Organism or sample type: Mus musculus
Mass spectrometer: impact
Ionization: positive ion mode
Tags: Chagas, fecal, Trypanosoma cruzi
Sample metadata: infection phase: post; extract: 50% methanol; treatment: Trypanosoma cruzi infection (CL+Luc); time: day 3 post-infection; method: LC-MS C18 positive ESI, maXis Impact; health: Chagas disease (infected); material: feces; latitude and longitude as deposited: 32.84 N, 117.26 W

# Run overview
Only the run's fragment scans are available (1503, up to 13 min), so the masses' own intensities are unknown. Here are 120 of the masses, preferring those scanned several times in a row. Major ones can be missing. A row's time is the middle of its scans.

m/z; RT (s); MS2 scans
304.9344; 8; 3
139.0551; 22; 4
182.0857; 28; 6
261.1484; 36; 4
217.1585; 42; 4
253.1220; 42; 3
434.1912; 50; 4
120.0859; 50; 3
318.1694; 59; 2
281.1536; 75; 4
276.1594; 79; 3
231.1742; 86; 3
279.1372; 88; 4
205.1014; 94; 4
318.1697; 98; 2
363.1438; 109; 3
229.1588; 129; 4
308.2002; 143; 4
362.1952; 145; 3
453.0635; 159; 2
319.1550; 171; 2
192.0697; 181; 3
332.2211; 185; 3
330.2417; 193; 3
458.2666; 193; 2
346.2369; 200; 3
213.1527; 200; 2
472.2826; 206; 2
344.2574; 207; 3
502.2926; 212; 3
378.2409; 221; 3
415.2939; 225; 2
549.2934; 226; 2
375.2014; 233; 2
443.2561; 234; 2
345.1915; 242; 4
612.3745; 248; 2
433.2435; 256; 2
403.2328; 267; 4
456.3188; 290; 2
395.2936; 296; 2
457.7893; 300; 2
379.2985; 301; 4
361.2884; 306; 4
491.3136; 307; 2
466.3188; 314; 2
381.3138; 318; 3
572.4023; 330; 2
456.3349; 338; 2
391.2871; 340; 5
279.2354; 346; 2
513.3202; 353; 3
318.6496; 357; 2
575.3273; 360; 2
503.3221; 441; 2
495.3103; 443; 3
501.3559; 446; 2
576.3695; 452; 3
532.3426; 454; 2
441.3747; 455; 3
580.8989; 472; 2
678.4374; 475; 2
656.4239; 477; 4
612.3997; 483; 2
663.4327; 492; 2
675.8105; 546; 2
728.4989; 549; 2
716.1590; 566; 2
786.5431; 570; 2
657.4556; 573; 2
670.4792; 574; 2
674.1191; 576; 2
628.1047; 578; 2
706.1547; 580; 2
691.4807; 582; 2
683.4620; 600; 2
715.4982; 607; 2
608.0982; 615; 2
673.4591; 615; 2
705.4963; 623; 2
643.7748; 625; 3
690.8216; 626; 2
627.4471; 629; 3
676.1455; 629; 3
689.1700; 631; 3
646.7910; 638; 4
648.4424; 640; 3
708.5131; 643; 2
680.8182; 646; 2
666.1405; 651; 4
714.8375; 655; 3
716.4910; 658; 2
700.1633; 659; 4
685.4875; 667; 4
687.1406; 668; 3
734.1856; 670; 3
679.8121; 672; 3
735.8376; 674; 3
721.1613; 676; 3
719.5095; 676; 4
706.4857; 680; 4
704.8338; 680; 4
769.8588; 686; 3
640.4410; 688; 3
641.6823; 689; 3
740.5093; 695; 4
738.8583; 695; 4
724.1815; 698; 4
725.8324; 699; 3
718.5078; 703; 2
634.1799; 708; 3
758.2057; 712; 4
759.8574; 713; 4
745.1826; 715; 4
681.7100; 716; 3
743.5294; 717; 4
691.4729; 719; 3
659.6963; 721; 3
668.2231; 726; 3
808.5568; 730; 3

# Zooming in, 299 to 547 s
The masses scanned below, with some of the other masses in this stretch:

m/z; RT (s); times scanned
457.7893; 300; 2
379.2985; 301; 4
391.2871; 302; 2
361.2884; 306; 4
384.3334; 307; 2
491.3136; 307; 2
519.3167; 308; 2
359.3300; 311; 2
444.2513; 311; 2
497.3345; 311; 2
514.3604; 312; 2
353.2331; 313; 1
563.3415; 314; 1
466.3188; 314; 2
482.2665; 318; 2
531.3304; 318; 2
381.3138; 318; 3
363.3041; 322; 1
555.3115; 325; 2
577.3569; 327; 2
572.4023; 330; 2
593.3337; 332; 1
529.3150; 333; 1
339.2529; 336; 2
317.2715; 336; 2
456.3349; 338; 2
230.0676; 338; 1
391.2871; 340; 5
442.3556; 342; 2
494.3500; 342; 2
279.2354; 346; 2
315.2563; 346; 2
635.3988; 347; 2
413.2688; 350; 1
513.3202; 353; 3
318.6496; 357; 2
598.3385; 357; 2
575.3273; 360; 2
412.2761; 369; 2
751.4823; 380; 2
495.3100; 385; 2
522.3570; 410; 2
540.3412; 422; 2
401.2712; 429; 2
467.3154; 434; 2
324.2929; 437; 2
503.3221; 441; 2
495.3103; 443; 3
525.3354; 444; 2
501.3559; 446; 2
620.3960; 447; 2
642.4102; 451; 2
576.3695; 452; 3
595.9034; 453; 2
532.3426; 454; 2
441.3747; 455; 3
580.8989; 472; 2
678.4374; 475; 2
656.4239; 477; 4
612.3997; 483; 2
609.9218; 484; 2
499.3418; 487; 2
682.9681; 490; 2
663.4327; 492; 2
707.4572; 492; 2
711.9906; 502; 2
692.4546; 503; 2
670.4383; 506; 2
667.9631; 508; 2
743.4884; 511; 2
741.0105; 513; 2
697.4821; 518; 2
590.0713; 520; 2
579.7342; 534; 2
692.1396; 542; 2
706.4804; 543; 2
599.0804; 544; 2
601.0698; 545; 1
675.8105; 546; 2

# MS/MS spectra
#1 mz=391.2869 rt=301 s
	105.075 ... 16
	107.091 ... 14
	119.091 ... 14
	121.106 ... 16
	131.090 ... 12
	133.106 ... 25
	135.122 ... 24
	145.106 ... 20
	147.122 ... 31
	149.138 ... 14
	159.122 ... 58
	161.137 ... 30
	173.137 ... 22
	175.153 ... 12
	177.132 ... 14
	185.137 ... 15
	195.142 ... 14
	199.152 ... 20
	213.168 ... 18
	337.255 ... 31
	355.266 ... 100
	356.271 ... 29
Ion formula probably C24H39O4+. This scan alone may not settle the call. Much of the strong signal is not assigned to this ion.

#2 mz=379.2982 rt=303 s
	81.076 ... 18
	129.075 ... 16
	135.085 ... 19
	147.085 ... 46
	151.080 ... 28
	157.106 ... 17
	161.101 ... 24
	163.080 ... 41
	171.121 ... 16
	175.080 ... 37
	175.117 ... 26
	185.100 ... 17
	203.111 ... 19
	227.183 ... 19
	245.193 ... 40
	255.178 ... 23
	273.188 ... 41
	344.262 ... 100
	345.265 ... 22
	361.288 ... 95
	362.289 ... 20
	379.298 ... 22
Ion formula probably C22H39N2O3+. Much of the strong signal is not assigned to this ion.

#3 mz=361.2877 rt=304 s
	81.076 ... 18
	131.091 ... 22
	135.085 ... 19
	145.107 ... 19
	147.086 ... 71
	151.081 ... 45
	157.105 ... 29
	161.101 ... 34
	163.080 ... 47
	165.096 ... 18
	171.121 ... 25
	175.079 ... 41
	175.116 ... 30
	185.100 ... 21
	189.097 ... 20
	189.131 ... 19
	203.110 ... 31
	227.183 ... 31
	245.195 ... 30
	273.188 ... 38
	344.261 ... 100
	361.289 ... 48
Ion formula probably C22H37N2O2+. Much of the strong signal is not assigned to this ion.

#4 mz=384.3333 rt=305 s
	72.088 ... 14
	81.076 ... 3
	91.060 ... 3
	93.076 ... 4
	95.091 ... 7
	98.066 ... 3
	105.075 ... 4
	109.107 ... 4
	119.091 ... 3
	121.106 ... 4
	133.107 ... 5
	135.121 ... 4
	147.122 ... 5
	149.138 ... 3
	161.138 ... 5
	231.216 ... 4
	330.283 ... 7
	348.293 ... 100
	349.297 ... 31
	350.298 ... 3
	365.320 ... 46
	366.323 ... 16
No confident match or formula.

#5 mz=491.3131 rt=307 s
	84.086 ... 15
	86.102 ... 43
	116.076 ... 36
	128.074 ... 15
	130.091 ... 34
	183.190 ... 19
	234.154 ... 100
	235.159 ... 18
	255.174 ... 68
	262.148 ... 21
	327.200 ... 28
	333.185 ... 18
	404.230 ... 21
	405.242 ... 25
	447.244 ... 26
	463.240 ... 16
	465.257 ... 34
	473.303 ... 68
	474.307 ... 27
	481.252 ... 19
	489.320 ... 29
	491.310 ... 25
Ion formula C27H43N2O6+; adduct and structure open. This scan alone may not settle the call. Much of the strong signal is not assigned to this ion.

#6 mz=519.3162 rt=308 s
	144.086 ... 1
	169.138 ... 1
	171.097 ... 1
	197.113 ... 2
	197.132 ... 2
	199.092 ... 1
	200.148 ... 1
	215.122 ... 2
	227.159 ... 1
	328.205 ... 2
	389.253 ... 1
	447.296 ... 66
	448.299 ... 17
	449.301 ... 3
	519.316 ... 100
Likely formula C24H48O10 ([M+Na]+, ion C24H48NaO10+). This ion alone may not settle the call.

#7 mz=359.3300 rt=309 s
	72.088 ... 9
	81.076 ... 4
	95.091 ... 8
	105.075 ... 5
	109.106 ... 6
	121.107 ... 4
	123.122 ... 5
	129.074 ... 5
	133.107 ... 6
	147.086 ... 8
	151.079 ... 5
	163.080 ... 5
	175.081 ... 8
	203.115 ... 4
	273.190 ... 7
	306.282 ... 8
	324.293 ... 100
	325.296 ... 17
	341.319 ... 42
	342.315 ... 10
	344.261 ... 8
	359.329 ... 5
Ion formula probably C20H43N2O3+.
Candidates for C20H42N2O3 [M+H]+, with the chance of each:
  7% NCCCCNC(=O)CCCCCCCCC(O)CCCCCCO (in silico)
  6% NCCCCNC(=O)CCCCCCCC(O)CCCCCCCO (in silico)
  87% other
Peak formulas, by exact mass:
  359.329 = precursor
  341.319 = C20H41N2O2+
  324.293 = C20H38NO2+
  306.282 = C20H36NO+

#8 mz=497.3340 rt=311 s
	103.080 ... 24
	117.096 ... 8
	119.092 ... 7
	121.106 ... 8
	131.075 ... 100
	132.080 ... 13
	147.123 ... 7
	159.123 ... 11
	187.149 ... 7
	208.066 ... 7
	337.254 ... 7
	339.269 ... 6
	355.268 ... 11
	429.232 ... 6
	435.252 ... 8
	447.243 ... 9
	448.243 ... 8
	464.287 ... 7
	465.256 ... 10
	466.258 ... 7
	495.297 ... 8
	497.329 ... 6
Elutes with scan 6, and together they fit one molecule, C24H48O10, as [M+Na]+ there and [M+H]+ here. That would make the ion C24H49O10+.

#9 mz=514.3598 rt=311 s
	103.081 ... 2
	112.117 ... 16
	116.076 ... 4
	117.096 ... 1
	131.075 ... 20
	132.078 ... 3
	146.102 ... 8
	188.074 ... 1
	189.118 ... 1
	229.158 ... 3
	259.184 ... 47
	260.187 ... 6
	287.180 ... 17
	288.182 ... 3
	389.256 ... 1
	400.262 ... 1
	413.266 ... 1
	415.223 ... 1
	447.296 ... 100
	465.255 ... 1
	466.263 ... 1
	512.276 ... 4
Elutes with scan 6, and together they fit one molecule, C24H48O10, as [M+Na]+ there and [M+NH4]+ here. So this ion is probably C24H52NO10+.
Candidates for C24H48O10 [M+NH4]+, with the chance of each:
  12% CC(O)COC(C)COC(C)COC(C)COC(C)COC(C)COC(C)COC(C)C(=O)O (in silico)
  88% other
Peak formulas, by exact mass:
  447.296 = C23H43O8+

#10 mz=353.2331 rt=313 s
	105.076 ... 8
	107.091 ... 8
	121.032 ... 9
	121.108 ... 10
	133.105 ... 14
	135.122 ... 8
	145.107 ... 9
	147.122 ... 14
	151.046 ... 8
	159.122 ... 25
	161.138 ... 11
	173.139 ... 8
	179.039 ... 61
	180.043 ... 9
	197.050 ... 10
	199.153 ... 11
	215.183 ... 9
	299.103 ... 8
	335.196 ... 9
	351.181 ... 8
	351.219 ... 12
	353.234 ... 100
Ion formula probably C20H33O5+. This scan alone may not settle the call. Much of the strong signal is not assigned to this ion.

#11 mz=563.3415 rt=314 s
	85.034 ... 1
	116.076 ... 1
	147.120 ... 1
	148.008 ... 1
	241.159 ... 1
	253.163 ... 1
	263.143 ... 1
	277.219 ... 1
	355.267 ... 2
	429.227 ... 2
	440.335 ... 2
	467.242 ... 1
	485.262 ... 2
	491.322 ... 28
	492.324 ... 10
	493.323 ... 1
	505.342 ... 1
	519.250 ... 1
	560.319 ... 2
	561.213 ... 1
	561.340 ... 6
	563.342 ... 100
Ion formula probably C27H51N2O8S+. This scan alone may not settle the call.
Candidates for C27H50N2O8S [M+H]+, with the chance of each:
  12% C[N+](C)(C)CC(CC(=O)[O-])OC(=O)CCCCCCCC=CCCCCCCCC(=O)NCCS(=O)(=O)O (in silico)
  88% other
Peak formulas, by exact mass:
  563.342 = precursor
  493.323 = C25H49O7S+
  491.322 = C24H47N2O6S+
  485.262 = C25H41O7S+
  467.242 = C20H39N2O8S+
  147.120 = C8H19S+

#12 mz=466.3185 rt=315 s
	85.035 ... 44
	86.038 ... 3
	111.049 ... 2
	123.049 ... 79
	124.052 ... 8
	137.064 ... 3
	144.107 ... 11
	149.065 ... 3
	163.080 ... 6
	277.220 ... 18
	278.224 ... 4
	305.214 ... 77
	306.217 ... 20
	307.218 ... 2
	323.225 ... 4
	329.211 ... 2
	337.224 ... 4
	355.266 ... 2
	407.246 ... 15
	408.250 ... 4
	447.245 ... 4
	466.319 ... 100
Ion formula C26H44NO6+; adduct and structure open.

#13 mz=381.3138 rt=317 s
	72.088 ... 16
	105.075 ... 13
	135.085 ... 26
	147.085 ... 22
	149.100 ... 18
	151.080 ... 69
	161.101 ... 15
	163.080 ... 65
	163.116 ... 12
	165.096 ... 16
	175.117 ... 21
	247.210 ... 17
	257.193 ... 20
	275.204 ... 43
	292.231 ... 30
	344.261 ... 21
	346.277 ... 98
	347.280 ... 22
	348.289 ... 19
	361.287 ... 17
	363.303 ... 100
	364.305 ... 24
Ion formula probably C22H41N2O3+. This scan alone may not settle the call. Much of the strong signal is not assigned to this ion.

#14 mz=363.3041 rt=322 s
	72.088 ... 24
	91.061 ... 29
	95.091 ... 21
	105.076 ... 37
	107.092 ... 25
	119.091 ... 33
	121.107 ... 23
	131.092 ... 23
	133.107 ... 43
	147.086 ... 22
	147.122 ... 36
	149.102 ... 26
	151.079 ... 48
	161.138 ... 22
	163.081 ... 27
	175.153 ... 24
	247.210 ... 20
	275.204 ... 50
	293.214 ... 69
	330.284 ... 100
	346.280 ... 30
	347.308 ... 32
Losses from the precursor: NH3 to 346.280. Tentative formulas, best first: C22H39N2O2+, score 0.18.

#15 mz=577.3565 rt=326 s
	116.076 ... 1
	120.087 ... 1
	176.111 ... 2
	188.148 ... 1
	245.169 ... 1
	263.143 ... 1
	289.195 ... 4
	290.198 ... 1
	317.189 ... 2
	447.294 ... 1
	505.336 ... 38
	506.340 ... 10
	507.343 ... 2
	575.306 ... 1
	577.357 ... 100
Likely formula C27H54O11 ([M+Na]+, ion C27H54NaO11+). This ion alone may not settle the call.

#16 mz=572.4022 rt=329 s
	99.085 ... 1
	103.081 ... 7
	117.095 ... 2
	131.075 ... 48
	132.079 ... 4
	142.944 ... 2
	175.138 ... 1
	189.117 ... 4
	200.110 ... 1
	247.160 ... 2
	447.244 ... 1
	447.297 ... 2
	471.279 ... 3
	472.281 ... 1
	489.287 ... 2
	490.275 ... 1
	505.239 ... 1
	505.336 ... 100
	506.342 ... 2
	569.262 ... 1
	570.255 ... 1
Elutes with scan 15, and together they fit one molecule, C27H54O11, as [M+Na]+ there and [M+NH4]+ here. The ion is then C27H58NO11+.
Peak formulas, by exact mass:
  505.336 = C26H49O9+

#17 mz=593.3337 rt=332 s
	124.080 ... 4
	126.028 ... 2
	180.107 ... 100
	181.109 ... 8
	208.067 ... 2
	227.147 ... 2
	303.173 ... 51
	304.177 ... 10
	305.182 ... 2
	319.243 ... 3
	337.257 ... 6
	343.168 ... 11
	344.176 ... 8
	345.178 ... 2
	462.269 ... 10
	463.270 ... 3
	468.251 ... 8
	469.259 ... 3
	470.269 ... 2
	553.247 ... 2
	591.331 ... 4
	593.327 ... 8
Comes out with scan 15, and the two masses fit one molecule, C27H54O11, as [M+Na]+ there and [M+K]+ here. Without that clue: Ion formula C33H45N4O6+; adduct and structure open.

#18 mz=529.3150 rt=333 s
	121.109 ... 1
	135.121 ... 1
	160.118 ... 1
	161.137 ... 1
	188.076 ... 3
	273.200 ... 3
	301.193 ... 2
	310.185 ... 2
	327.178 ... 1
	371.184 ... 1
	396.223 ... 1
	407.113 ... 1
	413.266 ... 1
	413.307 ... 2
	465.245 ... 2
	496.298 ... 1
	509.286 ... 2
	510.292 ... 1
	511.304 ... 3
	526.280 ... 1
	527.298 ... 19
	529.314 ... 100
Ion formula probably C29H46NaO7+. This scan alone may not settle the call.

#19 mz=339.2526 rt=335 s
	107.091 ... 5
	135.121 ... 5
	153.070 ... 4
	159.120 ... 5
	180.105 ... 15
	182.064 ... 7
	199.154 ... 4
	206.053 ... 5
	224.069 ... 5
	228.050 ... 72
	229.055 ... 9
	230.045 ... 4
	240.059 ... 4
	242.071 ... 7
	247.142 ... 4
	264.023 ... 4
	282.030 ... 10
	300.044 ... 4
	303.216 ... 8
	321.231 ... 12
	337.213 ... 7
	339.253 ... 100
Ion formula C18H36NaO4+; adduct and structure open. This ion alone may not settle the call.

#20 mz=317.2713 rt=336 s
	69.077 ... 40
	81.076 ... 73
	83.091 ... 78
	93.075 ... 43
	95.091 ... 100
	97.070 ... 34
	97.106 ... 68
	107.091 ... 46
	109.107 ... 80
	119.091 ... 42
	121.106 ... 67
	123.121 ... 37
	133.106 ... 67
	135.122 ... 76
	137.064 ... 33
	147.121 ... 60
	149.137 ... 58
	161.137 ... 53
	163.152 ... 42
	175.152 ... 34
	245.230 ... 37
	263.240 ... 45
Likely formula C18H36O4 ([M+H]+, ion C18H37O4+). Much of the strong signal is not assigned to this ion.

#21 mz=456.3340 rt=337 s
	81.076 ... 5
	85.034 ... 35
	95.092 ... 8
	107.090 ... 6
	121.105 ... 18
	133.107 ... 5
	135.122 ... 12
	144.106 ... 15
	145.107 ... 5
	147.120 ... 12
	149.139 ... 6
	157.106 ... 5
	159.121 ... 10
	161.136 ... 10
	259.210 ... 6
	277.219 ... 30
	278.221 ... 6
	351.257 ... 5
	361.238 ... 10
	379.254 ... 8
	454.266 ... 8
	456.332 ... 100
Ion formula probably C25H46NO6+.

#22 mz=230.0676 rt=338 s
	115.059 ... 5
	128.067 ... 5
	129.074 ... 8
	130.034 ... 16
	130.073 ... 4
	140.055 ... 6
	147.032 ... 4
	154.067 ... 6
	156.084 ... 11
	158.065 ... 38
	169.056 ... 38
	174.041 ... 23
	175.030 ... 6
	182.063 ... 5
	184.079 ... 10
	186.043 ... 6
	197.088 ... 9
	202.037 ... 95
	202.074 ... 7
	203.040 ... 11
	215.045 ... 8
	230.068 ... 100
Losses from the precursor: C2H4 to 202.037. Tentative formulas, best first: C10H16NOS2+, score 0.69. Top candidate: [M+H]+ of C10H15NOS2. If C10H16NOS2+: fragment formulas: 202.074 C9H16NS2+, 202.037 C8H12NOS2+, 186.043 C8H12NS2+, 184.079 C9H14NOS+, 182.063 C9H12NOS+, 174.041 C7H12NS2+, 158.065 C7H12NOS+, 156.084 C8H14NS+, 147.032 C6H11S2+, 140.055 C7H10NS+, 130.034 C5H8NOS+, 129.074 C7H13S+, 115.059 C6H11S+.

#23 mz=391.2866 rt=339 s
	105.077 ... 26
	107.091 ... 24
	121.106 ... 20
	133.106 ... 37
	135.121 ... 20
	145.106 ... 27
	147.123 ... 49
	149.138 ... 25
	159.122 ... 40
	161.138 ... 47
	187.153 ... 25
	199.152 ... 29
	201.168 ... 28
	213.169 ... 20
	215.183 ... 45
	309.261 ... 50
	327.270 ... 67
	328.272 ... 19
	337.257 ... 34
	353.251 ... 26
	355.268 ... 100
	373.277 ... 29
Ion formula C24H39O4+; adduct and structure open. This scan alone may not settle the call. Much of the strong signal is not assigned to this ion.

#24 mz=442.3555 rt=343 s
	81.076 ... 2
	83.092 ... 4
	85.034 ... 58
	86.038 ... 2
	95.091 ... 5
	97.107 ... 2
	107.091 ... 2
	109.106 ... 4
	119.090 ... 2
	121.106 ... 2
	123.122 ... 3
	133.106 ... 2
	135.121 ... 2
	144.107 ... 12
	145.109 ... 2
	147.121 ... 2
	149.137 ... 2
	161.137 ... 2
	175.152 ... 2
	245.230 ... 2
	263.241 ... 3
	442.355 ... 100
Ion formula probably C25H48NO5+.

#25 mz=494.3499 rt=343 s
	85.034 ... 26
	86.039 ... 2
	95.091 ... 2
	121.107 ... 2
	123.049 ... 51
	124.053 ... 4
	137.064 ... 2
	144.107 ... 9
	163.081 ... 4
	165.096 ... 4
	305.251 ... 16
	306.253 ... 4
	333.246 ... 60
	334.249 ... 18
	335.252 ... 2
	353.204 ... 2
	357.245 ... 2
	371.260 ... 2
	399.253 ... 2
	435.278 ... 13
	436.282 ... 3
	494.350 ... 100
Ion formula probably C28H48NO6+. This scan alone may not settle the call.

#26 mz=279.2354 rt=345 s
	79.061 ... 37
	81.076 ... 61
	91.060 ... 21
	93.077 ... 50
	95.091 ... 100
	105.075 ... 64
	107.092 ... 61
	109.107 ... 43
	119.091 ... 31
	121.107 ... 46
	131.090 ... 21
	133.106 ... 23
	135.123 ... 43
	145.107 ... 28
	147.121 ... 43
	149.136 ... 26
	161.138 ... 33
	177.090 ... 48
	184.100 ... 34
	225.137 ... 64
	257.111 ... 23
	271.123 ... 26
Ion formula probably C18H31O2+. This ion alone may not settle the call. Much of the strong signal is not assigned to this ion.

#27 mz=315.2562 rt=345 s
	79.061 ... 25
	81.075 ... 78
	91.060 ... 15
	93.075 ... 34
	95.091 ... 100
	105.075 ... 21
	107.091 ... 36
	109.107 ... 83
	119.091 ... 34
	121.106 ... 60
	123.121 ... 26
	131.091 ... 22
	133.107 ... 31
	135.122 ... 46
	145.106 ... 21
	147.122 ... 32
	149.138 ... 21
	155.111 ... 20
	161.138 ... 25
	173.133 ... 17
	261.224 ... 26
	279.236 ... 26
Likely formula C18H34O4 ([M+H]+, ion C18H35O4+). Much of the strong signal is not assigned to this ion.

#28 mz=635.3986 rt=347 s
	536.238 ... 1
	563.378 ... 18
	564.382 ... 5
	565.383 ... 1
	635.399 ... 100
Likely formula C30H60O12 ([M+Na]+, ion C30H60NaO12+). This ion alone may not settle the call.

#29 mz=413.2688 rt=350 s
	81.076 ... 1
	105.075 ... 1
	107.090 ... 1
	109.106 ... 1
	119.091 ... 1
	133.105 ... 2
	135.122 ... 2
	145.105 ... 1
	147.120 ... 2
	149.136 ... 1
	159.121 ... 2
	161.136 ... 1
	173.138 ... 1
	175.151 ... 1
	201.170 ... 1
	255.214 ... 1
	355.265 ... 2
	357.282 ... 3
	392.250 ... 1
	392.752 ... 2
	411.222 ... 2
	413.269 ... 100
Ion formula C24H38NaO4+; adduct and structure open. This scan alone may not settle the call.

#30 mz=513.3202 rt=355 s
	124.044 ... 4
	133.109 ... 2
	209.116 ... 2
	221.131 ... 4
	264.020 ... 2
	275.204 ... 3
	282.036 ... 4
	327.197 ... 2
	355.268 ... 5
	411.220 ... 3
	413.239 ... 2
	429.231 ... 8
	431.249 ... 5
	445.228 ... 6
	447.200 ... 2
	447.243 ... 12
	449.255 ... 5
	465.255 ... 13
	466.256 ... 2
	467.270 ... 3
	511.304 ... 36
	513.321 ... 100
Ion formula probably C29H46NaO6+. This scan alone may not settle the call.

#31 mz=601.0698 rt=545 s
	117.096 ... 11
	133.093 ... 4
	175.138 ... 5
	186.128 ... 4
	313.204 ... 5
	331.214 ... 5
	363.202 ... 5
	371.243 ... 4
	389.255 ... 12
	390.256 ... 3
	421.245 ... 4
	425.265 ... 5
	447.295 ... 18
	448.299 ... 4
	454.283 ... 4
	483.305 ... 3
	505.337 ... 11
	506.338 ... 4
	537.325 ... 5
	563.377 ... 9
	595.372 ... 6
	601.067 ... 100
Not annotated.

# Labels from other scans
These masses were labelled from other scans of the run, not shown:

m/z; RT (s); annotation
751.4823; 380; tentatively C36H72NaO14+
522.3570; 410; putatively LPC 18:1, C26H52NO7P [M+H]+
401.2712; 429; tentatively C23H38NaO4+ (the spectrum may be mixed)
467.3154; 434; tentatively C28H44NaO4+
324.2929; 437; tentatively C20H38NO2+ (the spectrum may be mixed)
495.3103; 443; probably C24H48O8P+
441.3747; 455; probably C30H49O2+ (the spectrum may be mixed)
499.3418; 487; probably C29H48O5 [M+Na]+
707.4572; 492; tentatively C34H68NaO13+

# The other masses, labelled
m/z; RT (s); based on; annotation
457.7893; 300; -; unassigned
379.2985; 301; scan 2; tentatively C22H39N2O3+ (the spectrum may be mixed)
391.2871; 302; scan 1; tentatively C24H39O4+ (the spectrum may be mixed)
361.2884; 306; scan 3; tentatively C22H37N2O2+ (the spectrum may be mixed)
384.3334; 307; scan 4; unassigned
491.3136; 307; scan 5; probably C27H43N2O6+ (the spectrum may be mixed)
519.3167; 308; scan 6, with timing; probably [M+Na]+ of the molecule that gives 514.3604 (C24H48O10)
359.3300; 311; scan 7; tentatively C20H43N2O3+
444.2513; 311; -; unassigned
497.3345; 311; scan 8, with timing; probably [M+H]+ of the molecule that gives 514.3604 (C24H48O10)
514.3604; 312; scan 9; probably C24H48O10 [M+NH4]+
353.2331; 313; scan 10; tentatively C20H33O5+ (the spectrum may be mixed)
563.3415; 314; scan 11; tentatively C27H51N2O8S+
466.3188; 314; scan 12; probably C26H44NO6+
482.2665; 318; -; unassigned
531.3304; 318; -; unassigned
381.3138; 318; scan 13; tentatively C22H41N2O3+ (the spectrum may be mixed)
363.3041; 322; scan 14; unassigned
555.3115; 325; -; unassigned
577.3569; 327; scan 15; probably C27H54O11 [M+Na]+
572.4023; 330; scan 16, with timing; probably [M+NH4]+ of the molecule that gives 577.3569 (C27H54O11)
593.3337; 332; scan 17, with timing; probably C33H45N4O6+, though it may just be [M+K]+ of the molecule that gives 577.3569 (C27H54O11)
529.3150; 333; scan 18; tentatively C29H46NaO7+
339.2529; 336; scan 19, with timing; probably [M+Na]+ of the molecule that gives 317.2715 (C18H36O4)
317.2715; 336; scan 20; probably C18H36O4 [M+H]+ (the spectrum may be mixed)
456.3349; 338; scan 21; tentatively C25H46NO6+
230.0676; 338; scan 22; unassigned
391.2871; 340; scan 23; probably C24H39O4+ (the spectrum may be mixed)
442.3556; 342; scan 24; tentatively C25H48NO5+
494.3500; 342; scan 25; tentatively C28H48NO6+
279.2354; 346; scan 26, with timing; probably [M+H-2H2O]+ of the molecule that gives 315.2563 (C18H34O4)
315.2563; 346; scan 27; probably C18H34O4 [M+H]+ (the spectrum may be mixed)
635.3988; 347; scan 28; probably C30H60O12 [M+Na]+
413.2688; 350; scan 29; probably C24H38NaO4+
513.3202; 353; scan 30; tentatively C29H46NaO6+
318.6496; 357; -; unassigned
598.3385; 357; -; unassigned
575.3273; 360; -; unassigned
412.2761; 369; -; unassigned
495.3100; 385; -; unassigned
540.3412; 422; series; probably a PEG-type polymer or detergent, one of a series with steps of C2H4O
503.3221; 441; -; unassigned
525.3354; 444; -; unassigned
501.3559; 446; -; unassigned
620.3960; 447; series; probably a PEG-type polymer or detergent, one of a series with steps of C2H4O
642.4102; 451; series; probably a PEG-type polymer or detergent, one of a series with steps of C2H4O
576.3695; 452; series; probably a PEG-type polymer or detergent, one of a series with steps of C2H4O
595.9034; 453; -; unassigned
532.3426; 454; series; probably a PEG-type polymer or detergent, one of a series with steps of C2H4O
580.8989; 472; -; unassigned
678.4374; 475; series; probably a PEG-type polymer or detergent, one of a series with steps of C2H4O
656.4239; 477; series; probably a PEG-type polymer or detergent, one of a series with steps of C2H4O
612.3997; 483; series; probably a PEG-type polymer or detergent, one of a series with steps of C2H4O
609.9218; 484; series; probably a PEG-type polymer or detergent, one of a series with steps of C2H4O
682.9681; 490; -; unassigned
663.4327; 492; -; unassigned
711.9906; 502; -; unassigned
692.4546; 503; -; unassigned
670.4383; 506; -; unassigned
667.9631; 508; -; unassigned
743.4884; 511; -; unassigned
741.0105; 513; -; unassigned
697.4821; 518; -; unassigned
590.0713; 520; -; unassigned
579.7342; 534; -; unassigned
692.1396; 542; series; probably a PEG-type polymer or detergent, one of a series with steps of C2H4O
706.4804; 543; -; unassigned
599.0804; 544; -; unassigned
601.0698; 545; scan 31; unassigned
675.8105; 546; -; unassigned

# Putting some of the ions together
- At 312 s, 3 masses probably come from one molecule, C24H48O10: 514.3604 [M+NH4]+, 497.3345 [M+H]+ and 519.3167 [M+Na]+.
- At 327 s, 2 masses probably come from one molecule, C27H54O11: 577.3569 [M+Na]+ and 572.4023 [M+NH4]+.
- At 336 s, 2 masses probably come from one molecule, C18H36O4: 317.2715 [M+H]+ and 339.2529 [M+Na]+.
- At 346 s, 2 masses probably come from one molecule, C18H34O4: 315.2563 [M+H]+ and 279.2354 [M+H-2H2O]+.